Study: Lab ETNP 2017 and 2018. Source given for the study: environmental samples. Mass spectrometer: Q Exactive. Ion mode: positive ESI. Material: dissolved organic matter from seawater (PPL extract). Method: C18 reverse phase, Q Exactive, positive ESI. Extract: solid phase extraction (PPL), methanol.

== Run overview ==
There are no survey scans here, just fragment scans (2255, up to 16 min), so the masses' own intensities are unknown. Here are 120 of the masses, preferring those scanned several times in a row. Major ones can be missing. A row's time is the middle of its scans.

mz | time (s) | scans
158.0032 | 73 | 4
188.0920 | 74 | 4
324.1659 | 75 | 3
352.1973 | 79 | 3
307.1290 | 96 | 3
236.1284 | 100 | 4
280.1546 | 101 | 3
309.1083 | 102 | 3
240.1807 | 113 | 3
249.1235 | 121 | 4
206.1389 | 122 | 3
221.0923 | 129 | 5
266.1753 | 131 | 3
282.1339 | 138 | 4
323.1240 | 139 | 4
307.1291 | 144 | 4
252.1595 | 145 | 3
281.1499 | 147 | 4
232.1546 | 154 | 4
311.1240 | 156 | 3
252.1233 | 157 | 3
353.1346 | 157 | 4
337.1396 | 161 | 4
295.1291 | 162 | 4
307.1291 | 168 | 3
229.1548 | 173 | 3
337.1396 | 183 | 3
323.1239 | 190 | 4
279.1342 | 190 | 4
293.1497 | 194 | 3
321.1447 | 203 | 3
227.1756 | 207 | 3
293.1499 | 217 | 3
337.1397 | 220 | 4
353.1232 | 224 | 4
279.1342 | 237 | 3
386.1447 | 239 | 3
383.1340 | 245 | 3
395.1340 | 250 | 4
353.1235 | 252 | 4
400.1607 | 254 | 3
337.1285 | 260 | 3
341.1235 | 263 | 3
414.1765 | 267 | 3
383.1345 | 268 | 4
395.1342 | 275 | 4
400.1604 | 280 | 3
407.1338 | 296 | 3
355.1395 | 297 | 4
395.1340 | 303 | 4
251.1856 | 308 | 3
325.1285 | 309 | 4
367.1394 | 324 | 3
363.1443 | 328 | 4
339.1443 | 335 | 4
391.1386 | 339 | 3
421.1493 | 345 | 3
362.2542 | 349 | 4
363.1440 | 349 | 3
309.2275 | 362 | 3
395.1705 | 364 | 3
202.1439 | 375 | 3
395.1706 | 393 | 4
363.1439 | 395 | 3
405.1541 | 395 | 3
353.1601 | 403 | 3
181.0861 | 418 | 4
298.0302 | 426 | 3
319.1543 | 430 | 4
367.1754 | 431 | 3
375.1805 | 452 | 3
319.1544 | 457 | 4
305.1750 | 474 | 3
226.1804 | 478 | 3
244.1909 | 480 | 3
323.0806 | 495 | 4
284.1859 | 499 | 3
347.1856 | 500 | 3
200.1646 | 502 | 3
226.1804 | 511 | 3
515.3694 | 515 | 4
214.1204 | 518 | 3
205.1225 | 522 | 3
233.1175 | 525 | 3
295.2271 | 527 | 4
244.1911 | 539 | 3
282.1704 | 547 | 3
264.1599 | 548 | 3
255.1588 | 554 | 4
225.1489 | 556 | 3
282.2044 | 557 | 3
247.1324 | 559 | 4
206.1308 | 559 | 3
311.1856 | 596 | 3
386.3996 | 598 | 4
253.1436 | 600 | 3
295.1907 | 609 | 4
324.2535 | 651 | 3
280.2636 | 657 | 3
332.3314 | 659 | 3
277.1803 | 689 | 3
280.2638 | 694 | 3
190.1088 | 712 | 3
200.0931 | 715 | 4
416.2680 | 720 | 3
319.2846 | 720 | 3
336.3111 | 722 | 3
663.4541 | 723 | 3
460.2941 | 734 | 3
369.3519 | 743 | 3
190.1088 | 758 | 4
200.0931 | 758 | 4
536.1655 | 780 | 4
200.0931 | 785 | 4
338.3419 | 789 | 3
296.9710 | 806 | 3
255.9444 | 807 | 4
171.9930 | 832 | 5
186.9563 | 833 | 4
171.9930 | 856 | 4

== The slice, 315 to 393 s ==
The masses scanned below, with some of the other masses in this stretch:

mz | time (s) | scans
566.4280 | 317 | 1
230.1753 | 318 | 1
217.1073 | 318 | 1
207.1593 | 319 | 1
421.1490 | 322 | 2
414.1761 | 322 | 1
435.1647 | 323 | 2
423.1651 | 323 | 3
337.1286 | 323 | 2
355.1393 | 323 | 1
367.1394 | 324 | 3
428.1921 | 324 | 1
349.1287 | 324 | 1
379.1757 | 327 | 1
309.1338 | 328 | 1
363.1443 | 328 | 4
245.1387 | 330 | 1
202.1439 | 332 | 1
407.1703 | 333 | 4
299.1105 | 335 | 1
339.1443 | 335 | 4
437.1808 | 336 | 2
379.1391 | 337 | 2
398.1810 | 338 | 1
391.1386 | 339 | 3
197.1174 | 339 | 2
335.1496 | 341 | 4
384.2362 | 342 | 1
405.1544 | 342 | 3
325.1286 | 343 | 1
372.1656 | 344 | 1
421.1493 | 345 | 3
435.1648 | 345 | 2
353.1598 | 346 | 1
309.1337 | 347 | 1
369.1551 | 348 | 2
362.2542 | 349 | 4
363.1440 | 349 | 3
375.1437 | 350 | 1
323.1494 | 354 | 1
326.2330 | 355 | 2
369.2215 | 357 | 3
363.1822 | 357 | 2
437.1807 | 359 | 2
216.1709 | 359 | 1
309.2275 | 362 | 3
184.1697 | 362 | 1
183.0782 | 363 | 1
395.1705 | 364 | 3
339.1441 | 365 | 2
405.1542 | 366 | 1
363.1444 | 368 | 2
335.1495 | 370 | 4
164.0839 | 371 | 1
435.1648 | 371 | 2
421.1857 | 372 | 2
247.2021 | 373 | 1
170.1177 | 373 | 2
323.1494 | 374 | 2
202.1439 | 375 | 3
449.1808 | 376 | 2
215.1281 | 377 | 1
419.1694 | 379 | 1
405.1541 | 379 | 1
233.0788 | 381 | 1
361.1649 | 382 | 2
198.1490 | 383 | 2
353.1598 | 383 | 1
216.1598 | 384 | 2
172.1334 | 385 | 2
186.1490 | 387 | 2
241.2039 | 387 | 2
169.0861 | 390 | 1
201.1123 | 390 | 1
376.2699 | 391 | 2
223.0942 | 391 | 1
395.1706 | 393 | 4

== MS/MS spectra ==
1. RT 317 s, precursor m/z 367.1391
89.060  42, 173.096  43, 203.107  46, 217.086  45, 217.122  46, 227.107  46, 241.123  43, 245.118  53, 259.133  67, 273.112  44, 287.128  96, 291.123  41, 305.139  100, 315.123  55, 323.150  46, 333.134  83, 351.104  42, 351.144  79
Ion C18H23O8+, likely [M+H]+ of C18H22O8; structure open. A better scan would help confirm this. Estimated probability 0.84.
Peaks: 89.060 = C4H9O2+; 173.096 = C12H13O+; 203.107 = C13H15O2+; 217.086 = C13H13O3+; 217.122 = C14H17O2+; 227.107 = C15H15O2+; 241.123 = C16H17O2+; 245.118 = C15H17O3+; 259.133 = C16H19O3+; 273.112 = C16H17O4+ (C2H6O4 lost); 287.128 = C17H19O4+ (CH4O4 lost); 291.123 = C16H19O5+ (C2H4O3 lost); 305.139 = C17H21O5+ (CH2O3 lost); 323.150 = C17H23O6+ (CO2 lost)

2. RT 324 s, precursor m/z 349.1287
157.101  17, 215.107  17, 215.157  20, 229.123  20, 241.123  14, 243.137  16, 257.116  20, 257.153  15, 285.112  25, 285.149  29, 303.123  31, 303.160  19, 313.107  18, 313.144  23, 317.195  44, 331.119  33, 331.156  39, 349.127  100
Comes out with scan 1, and together they fit one molecule, C18H22O8, as [M+H]+ there and [M+H-H2O]+ here. That would make the ion C18H21O7+.
Peaks: 157.101 = C12H13+; 215.107 = C14H15O2+; 229.123 = C15H17O2+; 241.123 = C16H17O2+; 285.112 = C17H17O4+ (CH2O2 + H2O lost); 303.123 = C17H19O5+ (CH2O2 lost); 313.107 = C18H17O5+ (2 H2O lost); 331.119 = C18H19O6+ (H2O lost); 349.127 = C18H21O7+ (precursor)

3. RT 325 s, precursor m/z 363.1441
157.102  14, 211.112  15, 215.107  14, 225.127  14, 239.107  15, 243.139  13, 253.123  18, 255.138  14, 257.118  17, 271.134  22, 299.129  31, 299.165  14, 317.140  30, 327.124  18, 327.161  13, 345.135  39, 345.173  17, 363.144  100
Ion formula C19H23O7+; adduct and structure open. May be an in-source fragment. Estimated probability 0.99.
Peaks: 157.102 = C12H13+; 211.112 = C15H15O+; 215.107 = C14H15O2+; 225.127 = C16H17O+; 239.107 = C16H15O2+; 243.139 = C16H19O2+; 253.123 = C17H17O2+; 255.138 = C17H19O2+; 257.118 = C16H17O3+; 271.134 = C17H19O3+ (C2H4O4 lost); 299.129 = C18H19O4+ (CH2O2 + H2O lost); 317.140 = C18H21O5+ (CH2O2 lost); 327.124 = C19H19O5+ (2 H2O lost); 363.144 = C19H23O7+ (precursor)

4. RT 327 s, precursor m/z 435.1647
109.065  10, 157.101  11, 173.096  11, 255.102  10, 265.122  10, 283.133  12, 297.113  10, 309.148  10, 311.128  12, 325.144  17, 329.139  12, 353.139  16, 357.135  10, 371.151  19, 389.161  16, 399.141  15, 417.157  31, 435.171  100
Losses from the precursor: C6H12O6 to 255.102. Fragments with one fitting formula: 157.101 C12H13+, 109.065 C7H9O+. No confident formula. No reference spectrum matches.

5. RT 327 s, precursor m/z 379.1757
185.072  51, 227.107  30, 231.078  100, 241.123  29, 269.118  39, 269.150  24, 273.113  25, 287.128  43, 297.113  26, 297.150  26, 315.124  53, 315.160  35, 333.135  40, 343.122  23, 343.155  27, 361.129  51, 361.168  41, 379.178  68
Ion C20H27O7+, likely [M+H]+ of C20H26O7; structure open. Estimated probability 0.92.
Peaks: 227.107 = C15H15O2+; 241.123 = C16H17O2+; 269.118 = C17H17O3+; 273.113 = C16H17O4+; 287.128 = C17H19O4+ (C3H8O3 lost); 297.113 = C18H17O4+; 297.150 = C19H21O3+; 315.124 = C18H19O5+; 315.160 = C19H23O4+ (CH2O2 + H2O lost); 333.135 = C18H21O6+ (C2H6O lost); 343.155 = C20H23O5+ (2 H2O lost); 379.178 = C20H27O7+ (precursor)

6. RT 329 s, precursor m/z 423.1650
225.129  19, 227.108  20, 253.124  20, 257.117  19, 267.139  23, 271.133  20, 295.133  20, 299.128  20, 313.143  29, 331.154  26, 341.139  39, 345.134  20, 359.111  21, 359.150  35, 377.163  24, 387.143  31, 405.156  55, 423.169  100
Losses from the precursor: 2 H2O to 387.143, CH2O2 + H2O to 359.150. No confident formula. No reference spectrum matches.

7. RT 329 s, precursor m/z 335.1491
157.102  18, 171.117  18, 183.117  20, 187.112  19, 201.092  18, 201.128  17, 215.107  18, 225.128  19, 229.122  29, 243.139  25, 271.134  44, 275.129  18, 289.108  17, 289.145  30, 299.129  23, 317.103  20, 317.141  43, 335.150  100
Ion C18H23O6+, likely [M+H]+ of C18H22O6; structure open. Estimated probability 0.87.
Peaks: 157.102 = C12H13+; 171.117 = C13H15+; 183.117 = C14H15+; 187.112 = C13H15O+; 201.092 = C13H13O2+; 201.128 = C14H17O+; 215.107 = C14H15O2+; 225.128 = C16H17O+; 229.122 = C15H17O2+; 243.139 = C16H19O2+ (C2H4O4 lost); 271.134 = C17H19O3+ (CH2O2 + H2O lost); 275.129 = C16H19O4+ (C2H4O2 lost); 289.108 = C16H17O5+ (C2H6O lost); 289.145 = C17H21O4+ (CH2O2 lost); 299.129 = C18H19O4+ (2 H2O lost); 335.150 = C18H23O6+ (precursor)

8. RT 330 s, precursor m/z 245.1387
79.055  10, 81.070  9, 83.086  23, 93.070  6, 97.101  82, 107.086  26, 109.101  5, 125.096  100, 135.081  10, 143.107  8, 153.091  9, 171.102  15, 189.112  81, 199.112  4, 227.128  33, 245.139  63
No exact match. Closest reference: Diethyl 2-methyl-3-oxosuccinate, CCOC(=O)C(=O)C(C)C(=O)OCC ([M+H]+ 203.0914), shifted by +42.0470 (+C3H6). Likely C12H20O5, observed as [M+H]+. The scaffold is a hypothesis.
Peaks: 79.055 = C6H7+; 81.070 = C6H9+; 83.086 = C6H11+; 93.070 = C7H9+; 97.101 = C7H13+; 107.086 = C8H11+; 109.101 = C8H13+; 125.096 = C8H13O+; 135.081 = C9H11O+; 153.091 = C9H13O2+ (C3H8O3 lost); 171.102 = C9H15O3+ (C3H6O2 lost); 189.112 = C9H17O4+ (C3H4O lost); 245.139 = C12H21O5+ (precursor)

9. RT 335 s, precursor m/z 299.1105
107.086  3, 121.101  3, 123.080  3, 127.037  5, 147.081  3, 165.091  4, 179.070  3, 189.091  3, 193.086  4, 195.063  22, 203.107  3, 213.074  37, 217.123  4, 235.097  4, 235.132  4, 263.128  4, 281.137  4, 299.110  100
Ion C12H20NaO7+, likely [M+Na]+ of C12H20O7; structure open. Estimated probability 0.95.
Peaks: 107.086 = C8H11+; 121.101 = C9H13+; 123.080 = C8H11O+; 127.037 = C4H8NaO3+; 147.081 = C10H11O+; 165.091 = C10H13O2+; 179.070 = C10H11O3+; 193.086 = C11H13O3+; 195.063 = C8H12NaO4+; 213.074 = C8H14NaO5+ (C4H6O2 lost); 299.110 = C12H20NaO7+ (precursor)
Possible structures for C12H20O7 [M+Na]+ (probability): 3R-[3R-(3R-Hydroxybutyryloxy)-butyryloxy)buteric acid, CC(O)CC(=O)OC(C)CC(=O)OC(C)CC(=O)O 0.29; other 0.71

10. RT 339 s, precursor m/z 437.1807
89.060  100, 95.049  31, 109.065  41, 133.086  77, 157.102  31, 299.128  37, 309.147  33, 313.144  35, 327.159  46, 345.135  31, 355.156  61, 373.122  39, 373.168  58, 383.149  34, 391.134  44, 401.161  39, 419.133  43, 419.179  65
Ion C22H29O9+, likely [M+H]+ of C22H28O9; structure open. Estimated probability 0.84.
Peaks: 89.060 = C4H9O2+; 95.049 = C6H7O+; 109.065 = C7H9O+; 133.086 = C6H13O3+; 157.102 = C12H13+; 299.128 = C18H19O4+; 313.144 = C19H21O4+; 327.159 = C20H23O4+; 345.135 = C19H21O6+ (C3H8O3 lost); 355.156 = C21H23O5+; 383.149 = C22H23O6+ (3 H2O lost); 401.161 = C22H25O7+ (2 H2O lost)

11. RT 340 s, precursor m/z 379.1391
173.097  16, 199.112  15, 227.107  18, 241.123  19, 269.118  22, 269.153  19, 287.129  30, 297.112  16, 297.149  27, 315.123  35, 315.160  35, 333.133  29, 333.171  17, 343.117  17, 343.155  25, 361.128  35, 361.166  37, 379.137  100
Ion formula C19H23O8+; adduct and structure open. Estimated probability 0.98.
Peaks: 173.097 = C12H13O+; 199.112 = C14H15O+; 227.107 = C15H15O2+; 241.123 = C16H17O2+; 269.118 = C17H17O3+; 287.129 = C17H19O4+ (C2H4O4 lost); 297.112 = C18H17O4+; 315.123 = C18H19O5+ (CH2O2 + H2O lost); 333.133 = C18H21O6+ (CH2O2 lost); 343.117 = C19H19O6+ (2 H2O lost); 361.128 = C19H21O7+ (H2O lost); 379.137 = C19H23O8+ (precursor)

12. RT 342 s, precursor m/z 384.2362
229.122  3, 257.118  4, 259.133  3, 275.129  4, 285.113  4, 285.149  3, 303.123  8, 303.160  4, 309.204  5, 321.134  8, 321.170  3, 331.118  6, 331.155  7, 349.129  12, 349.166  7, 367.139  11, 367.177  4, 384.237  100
Ion formula C18H35NNaO6+; adduct and structure open. This ion alone may not settle the call.

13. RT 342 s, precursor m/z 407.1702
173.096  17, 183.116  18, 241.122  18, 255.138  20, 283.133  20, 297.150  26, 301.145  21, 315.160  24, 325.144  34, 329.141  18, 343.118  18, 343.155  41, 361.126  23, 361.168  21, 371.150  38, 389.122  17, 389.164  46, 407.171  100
Ion C21H27O8+, likely [M+H]+ of C21H26O8; structure open. Estimated probability 0.87.
Peaks: 173.096 = C12H13O+; 183.116 = C14H15+; 241.122 = C16H17O2+; 255.138 = C17H19O2+; 283.133 = C18H19O3+; 297.150 = C19H21O3+; 301.145 = C18H21O4+; 315.160 = C19H23O4+ (C2H4O4 lost); 325.144 = C20H21O4+; 343.118 = C19H19O6+; 343.155 = C20H23O5+ (CH2O2 + H2O lost); 371.150 = C21H23O6+ (2 H2O lost); 407.171 = C21H27O8+ (precursor)

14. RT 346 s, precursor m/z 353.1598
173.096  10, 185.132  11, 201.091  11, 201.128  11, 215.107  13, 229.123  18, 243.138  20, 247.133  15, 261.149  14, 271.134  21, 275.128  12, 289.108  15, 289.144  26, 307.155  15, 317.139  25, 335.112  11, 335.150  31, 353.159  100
Ion C18H25O7+, likely [M+H]+ of C18H24O7; structure open. Estimated probability 0.84.
Peaks: 173.096 = C12H13O+; 185.132 = C14H17+; 201.091 = C13H13O2+; 201.128 = C14H17O+; 215.107 = C14H15O2+; 229.123 = C15H17O2+; 243.138 = C16H19O2+; 247.133 = C15H19O3+; 261.149 = C16H21O3+ (C2H4O4 lost); 271.134 = C17H19O3+; 275.128 = C16H19O4+ (C2H6O3 lost); 289.108 = C16H17O5+; 289.144 = C17H21O4+ (CH2O2 + H2O lost); 307.155 = C17H23O5+ (CH2O2 lost); 317.139 = C18H21O5+ (2 H2O lost); 353.159 = C18H25O7+ (precursor)
Possible structures for C18H24O7 [M+H]+ (probability): CC1C(=O)OC2CC34C5CC(C(C)(C)C)C3C(O)OC4(C(=O)O5)C21O 0.06; CC(O)C1OC(=O)CC2C1CC1OC(=O)C3(C)C(O)C4OC4C2(C)C13 (in silico) 0.05; other 0.89

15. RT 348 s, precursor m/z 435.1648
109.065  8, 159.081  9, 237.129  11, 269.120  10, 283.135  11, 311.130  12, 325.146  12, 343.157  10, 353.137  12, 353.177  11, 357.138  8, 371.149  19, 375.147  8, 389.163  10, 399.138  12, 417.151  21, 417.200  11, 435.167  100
Best ion formula, uncertain: C22H27O9+. A better scan would help confirm this.

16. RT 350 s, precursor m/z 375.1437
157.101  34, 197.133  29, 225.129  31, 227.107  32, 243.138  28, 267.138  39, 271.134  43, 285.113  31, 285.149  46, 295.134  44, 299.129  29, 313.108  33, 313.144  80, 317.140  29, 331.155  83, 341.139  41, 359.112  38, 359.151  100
Best ion formula, uncertain: C20H23O7+. This ion alone may not settle the call. Estimated probability 0.68.
Peaks: 157.101 = C12H13+; 197.133 = C15H17+; 225.129 = C16H17O+; 227.107 = C15H15O2+; 243.138 = C16H19O2+; 267.138 = C18H19O2+; 271.134 = C17H19O3+; 285.113 = C17H17O4+ (C3H6O3 lost); 285.149 = C18H21O3+ (C2H2O4 lost); 295.134 = C19H19O3+ (CH4O4 lost); 313.108 = C18H17O5+ (C2H6O2 lost); 313.144 = C19H21O4+ (CH2O3 lost); 331.155 = C19H23O5+ (CO2 lost); 359.112 = C19H19O7+ (CH4 lost)

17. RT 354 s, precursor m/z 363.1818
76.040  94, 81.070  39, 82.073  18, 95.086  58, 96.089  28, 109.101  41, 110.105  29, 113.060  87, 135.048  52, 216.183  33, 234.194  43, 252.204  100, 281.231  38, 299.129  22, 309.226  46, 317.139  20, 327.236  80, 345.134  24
Losses from the precursor: C2H6O to 317.139. Fragments with one fitting formula: 113.060 C6H9O2+, 109.101 C8H13+, 95.086 C7H11+, 81.070 C6H9+, 76.040 C2H6NO2+. No confident formula. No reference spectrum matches.

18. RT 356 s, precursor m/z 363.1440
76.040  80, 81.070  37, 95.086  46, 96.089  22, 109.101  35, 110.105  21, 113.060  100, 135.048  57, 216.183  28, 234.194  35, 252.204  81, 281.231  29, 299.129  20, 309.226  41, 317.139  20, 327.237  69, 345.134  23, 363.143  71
Best ion formula, uncertain: C19H23O7+. May be an in-source fragment.

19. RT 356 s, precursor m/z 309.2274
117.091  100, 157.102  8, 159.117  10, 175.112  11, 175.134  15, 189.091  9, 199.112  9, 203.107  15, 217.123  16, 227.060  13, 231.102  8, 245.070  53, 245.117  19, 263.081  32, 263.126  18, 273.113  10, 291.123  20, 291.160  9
Best ion formula, uncertain: C15H33O6+. Much of the strong signal is not assigned to this ion.

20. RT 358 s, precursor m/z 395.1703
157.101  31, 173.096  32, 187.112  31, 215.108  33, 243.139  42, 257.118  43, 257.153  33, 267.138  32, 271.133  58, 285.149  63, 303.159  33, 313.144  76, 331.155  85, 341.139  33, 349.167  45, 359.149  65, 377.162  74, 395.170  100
Ion C20H27O8+, likely [M+H]+ of C20H26O8; structure open. Estimated probability 0.85.
Peaks: 157.101 = C12H13+; 173.096 = C12H13O+; 187.112 = C13H15O+; 215.108 = C14H15O2+; 243.139 = C16H19O2+; 257.118 = C16H17O3+; 257.153 = C17H21O2+; 267.138 = C18H19O2+; 271.133 = C17H19O3+; 285.149 = C18H21O3+; 303.159 = C18H23O4+ (C2H4O4 lost); 313.144 = C19H21O4+; 331.155 = C19H23O5+ (CH2O2 + H2O lost); 341.139 = C20H21O5+ (3 H2O lost); 359.149 = C20H23O6+ (2 H2O lost); 395.170 = C20H27O8+ (precursor)

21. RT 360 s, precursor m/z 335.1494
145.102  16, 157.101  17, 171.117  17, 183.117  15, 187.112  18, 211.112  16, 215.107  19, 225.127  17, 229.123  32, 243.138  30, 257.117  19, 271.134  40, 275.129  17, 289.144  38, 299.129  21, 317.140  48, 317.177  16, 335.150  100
Ion C18H23O6+, likely [M+H]+ of C18H22O6; structure open. Estimated probability 0.75.
Peaks: 145.102 = C11H13+; 157.101 = C12H13+; 171.117 = C13H15+; 183.117 = C14H15+; 187.112 = C13H15O+; 211.112 = C15H15O+; 215.107 = C14H15O2+; 225.127 = C16H17O+; 229.123 = C15H17O2+; 243.138 = C16H19O2+ (C2H4O4 lost); 257.117 = C16H17O3+ (C2H6O3 lost); 271.134 = C17H19O3+ (CH2O2 + H2O lost); 289.144 = C17H21O4+ (CH2O2 lost); 299.129 = C18H19O4+ (2 H2O lost); 335.150 = C18H23O6+ (precursor)

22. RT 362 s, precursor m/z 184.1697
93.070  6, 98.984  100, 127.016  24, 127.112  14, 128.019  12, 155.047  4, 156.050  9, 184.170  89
Best ion formula, uncertain: C11H22NO+. Much of the strong signal is not assigned to this ion.

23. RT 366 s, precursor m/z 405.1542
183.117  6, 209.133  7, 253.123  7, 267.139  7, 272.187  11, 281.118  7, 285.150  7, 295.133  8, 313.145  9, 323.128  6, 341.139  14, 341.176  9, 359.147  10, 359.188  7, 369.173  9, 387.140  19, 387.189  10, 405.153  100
Reads as metal adduct ion. Estimated probability 0.74.

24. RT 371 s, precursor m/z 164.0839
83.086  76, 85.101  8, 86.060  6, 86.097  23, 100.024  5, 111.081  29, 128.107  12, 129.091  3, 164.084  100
Best ion formula, uncertain: C7H15ClNO+. Estimated probability 0.59.
Peaks: 83.086 = C6H11+ (CH4ClNO lost); 85.101 = C6H13+ (CH2ClNO lost); 86.060 = C4H8NO+ (C3H7Cl lost); 86.097 = C5H12N+ (C2H3ClO lost); 128.107 = C7H14NO+ (HCl lost); 164.084 = C7H15ClNO+ (precursor)
Possible structures for C7H14ClNO [M+H]+ (probability): 7-chloroheptanamide, NC(=O)CCCCCCCl 0.12; other 0.88

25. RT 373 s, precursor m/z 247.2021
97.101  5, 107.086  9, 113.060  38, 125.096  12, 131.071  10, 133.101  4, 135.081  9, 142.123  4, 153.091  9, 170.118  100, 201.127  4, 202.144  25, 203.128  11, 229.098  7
Best ion formula, uncertain: C12H27N2O3+. Estimated probability 0.67.
Peaks: 97.101 = C7H13+; 107.086 = C8H11+; 113.060 = C6H9O2+; 125.096 = C8H13O+; 131.071 = C6H11O3+; 133.101 = C10H13+; 135.081 = C9H11O+; 142.123 = C8H16NO+; 170.118 = C9H16NO2+; 202.144 = C10H20NO3+ (C2H7N lost)

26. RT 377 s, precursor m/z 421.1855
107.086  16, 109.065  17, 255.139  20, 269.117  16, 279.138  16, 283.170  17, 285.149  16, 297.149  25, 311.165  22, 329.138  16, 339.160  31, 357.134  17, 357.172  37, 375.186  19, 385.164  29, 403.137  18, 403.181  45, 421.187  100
Ion C22H29O8+, likely [M+H]+ of C22H28O8; structure open. Estimated probability 0.89.
Peaks: 107.086 = C8H11+; 109.065 = C7H9O+; 255.139 = C17H19O2+; 269.117 = C17H17O3+; 279.138 = C19H19O2+; 283.170 = C19H23O2+; 285.149 = C18H21O3+; 297.149 = C19H21O3+; 311.165 = C20H23O3+; 329.138 = C19H21O5+ (C3H8O3 lost); 339.160 = C21H23O4+; 357.134 = C20H21O6+; 385.164 = C22H25O6+ (2 H2O lost); 421.187 = C22H29O8+ (precursor)

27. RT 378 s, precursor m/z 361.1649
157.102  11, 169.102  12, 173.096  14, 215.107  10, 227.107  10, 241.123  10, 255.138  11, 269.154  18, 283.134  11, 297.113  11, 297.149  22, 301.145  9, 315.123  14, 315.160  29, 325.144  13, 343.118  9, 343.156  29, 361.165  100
Ion C20H25O6+, likely [M+H]+ of C20H24O6; structure open. Estimated probability 0.83.
Peaks: 157.102 = C12H13+; 169.102 = C13H13+; 173.096 = C12H13O+; 215.107 = C14H15O2+; 227.107 = C15H15O2+; 241.123 = C16H17O2+; 255.138 = C17H19O2+; 269.154 = C18H21O2+ (C2H4O4 lost); 283.134 = C18H19O3+ (C2H6O3 lost); 297.113 = C18H17O4+; 297.149 = C19H21O3+ (CH2O2 + H2O lost); 315.123 = C18H19O5+ (C2H6O lost); 315.160 = C19H23O4+ (CH2O2 lost); 325.144 = C20H21O4+ (2 H2O lost); 343.156 = C20H23O5+ (H2O lost); 361.165 = C20H25O6+ (precursor)

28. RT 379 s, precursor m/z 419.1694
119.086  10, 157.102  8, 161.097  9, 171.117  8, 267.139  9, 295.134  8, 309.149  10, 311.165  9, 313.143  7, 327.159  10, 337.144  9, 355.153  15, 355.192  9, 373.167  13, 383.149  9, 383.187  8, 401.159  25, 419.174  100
Losses from the precursor: H2O to 401.159, 2 H2O to 383.149, CH2O2 + H2O to 355.153. Fragments with one fitting formula: 171.117 C13H15+, 157.102 C12H13+, 119.086 C9H11+. No confident formula. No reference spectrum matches.

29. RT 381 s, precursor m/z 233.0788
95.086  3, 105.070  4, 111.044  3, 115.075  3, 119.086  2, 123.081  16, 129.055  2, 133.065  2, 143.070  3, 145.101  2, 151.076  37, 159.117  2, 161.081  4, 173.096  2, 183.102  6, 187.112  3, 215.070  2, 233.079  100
Best ion formula, uncertain: C11H14NaO4+. Estimated probability 0.50.
Peaks: 95.086 = C7H11+; 105.070 = C8H9+; 111.044 = C6H7O2+; 115.075 = C6H11O2+; 119.086 = C9H11+; 123.081 = C8H11O+; 129.055 = C6H9O3+; 133.065 = C9H9O+; 143.070 = C7H11O3+ (C4H3NaO lost); 151.076 = C9H11O2+ (C2H3NaO2 lost); 161.081 = C7H13O4+ (C4HNa lost); 233.079 = C11H14NaO4+ (precursor)

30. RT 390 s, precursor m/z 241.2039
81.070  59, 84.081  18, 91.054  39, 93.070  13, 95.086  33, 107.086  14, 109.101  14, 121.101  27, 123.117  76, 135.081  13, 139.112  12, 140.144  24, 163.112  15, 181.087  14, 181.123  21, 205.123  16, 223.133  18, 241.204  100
Fragments with one fitting formula: 140.144 C9H18N+, 84.081 C5H10N+. No confident formula. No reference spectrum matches.

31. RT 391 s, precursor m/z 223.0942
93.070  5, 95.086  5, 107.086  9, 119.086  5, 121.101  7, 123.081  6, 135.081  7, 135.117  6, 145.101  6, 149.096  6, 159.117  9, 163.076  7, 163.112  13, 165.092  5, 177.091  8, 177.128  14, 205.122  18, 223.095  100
Best ion formula, uncertain: C10H16NaO4+. Estimated probability 0.59.
Peaks: 93.070 = C7H9+; 95.086 = C7H11+; 107.086 = C8H11+; 119.086 = C9H11+; 121.101 = C9H13+; 123.081 = C8H11O+; 135.081 = C9H11O+; 149.096 = C10H13O+; 163.076 = C10H11O2+; 165.092 = C10H13O2+; 223.095 = C10H16NaO4+ (precursor)

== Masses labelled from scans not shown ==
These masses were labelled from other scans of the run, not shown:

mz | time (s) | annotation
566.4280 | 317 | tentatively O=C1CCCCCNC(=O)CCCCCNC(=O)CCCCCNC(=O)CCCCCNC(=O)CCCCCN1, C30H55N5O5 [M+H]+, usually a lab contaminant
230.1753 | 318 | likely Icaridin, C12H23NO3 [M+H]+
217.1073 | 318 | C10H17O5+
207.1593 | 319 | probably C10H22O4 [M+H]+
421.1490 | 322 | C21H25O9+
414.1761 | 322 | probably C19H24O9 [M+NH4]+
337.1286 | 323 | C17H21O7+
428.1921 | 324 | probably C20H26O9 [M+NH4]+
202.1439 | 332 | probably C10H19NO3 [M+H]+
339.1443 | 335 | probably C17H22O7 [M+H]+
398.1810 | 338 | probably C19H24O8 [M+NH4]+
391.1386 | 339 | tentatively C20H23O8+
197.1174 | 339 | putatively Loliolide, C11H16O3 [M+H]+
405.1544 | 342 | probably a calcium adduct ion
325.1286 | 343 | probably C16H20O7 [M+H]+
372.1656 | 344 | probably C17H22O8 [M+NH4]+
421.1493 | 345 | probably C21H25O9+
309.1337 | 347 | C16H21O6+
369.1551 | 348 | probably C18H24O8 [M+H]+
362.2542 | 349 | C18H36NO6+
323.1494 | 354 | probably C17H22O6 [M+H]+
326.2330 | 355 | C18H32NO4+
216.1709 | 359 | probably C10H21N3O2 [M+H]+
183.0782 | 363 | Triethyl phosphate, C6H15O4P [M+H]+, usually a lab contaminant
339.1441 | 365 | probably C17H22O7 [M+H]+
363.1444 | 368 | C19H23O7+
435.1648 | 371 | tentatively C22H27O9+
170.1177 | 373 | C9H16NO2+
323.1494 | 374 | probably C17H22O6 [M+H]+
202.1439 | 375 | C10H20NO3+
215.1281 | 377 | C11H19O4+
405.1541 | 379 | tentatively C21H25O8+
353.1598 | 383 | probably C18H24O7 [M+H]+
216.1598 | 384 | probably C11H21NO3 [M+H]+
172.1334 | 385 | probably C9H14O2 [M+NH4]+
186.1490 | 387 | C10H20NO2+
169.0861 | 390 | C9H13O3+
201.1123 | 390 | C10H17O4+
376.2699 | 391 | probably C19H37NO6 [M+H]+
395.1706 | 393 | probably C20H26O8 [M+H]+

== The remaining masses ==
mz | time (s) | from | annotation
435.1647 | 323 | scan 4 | no label
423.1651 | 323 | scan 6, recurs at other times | no label (perhaps background, or a peak's tail)
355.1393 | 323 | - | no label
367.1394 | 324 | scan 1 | probably C18H22O8 [M+H]+
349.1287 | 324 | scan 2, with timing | probably [M+H-H2O]+ of the molecule that gives 367.1394 (C18H22O8)
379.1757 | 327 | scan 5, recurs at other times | probably C20H26O7 [M+H]+ (perhaps background, or a peak's tail)
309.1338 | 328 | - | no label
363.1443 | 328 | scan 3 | C19H23O7+
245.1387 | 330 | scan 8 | probably C12H20O5 [M+H]+
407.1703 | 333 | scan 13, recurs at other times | probably C21H26O8 [M+H]+ (perhaps background, or a peak's tail)
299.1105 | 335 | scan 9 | probably C12H20O7 [M+Na]+
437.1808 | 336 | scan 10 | probably C22H28O9 [M+H]+
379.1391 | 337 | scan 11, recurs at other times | C19H23O8+ (perhaps background, or a peak's tail)
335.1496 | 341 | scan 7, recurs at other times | probably C18H22O6 [M+H]+ (perhaps background, or a peak's tail)
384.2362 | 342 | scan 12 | probably C18H35NNaO6+
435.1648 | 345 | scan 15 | tentatively C22H27O9+
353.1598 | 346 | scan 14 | probably C18H24O7 [M+H]+
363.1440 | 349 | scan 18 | tentatively C19H23O7+
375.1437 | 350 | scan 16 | tentatively C20H23O7+
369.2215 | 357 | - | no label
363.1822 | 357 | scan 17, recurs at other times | no label (perhaps background, or a peak's tail)
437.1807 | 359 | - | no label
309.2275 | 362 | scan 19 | tentatively C15H33O6+ (the spectrum may be mixed)
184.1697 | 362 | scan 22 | tentatively C11H22NO+ (the spectrum may be mixed)
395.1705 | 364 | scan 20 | probably C20H26O8 [M+H]+
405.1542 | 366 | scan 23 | probably a metal adduct ion
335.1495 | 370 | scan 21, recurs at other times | probably C18H22O6 [M+H]+ (perhaps background, or a peak's tail)
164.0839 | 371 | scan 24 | tentatively C7H15ClNO+
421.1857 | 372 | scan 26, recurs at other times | probably C22H28O8 [M+H]+ (perhaps background, or a peak's tail)
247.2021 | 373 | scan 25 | tentatively C12H27N2O3+
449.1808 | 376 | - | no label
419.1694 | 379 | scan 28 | no label
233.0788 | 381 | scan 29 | tentatively C11H14NaO4+
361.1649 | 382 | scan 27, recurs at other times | probably C20H24O6 [M+H]+ (perhaps background, or a peak's tail)
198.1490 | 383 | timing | probably [M+H-H2O]+ of the molecule that gives 216.1598 (C11H21NO3)
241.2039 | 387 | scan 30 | no label
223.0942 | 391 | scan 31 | tentatively C10H16NaO4+

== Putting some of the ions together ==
- At 324 s, 2 masses probably come from one molecule, C18H22O8: 367.1394 [M+H]+ and 349.1287 [M+H-H2O]+.
- At 384 s, 2 masses probably come from one molecule, C11H21NO3: 216.1598 [M+H]+ and 198.1490 [M+H-H2O]+.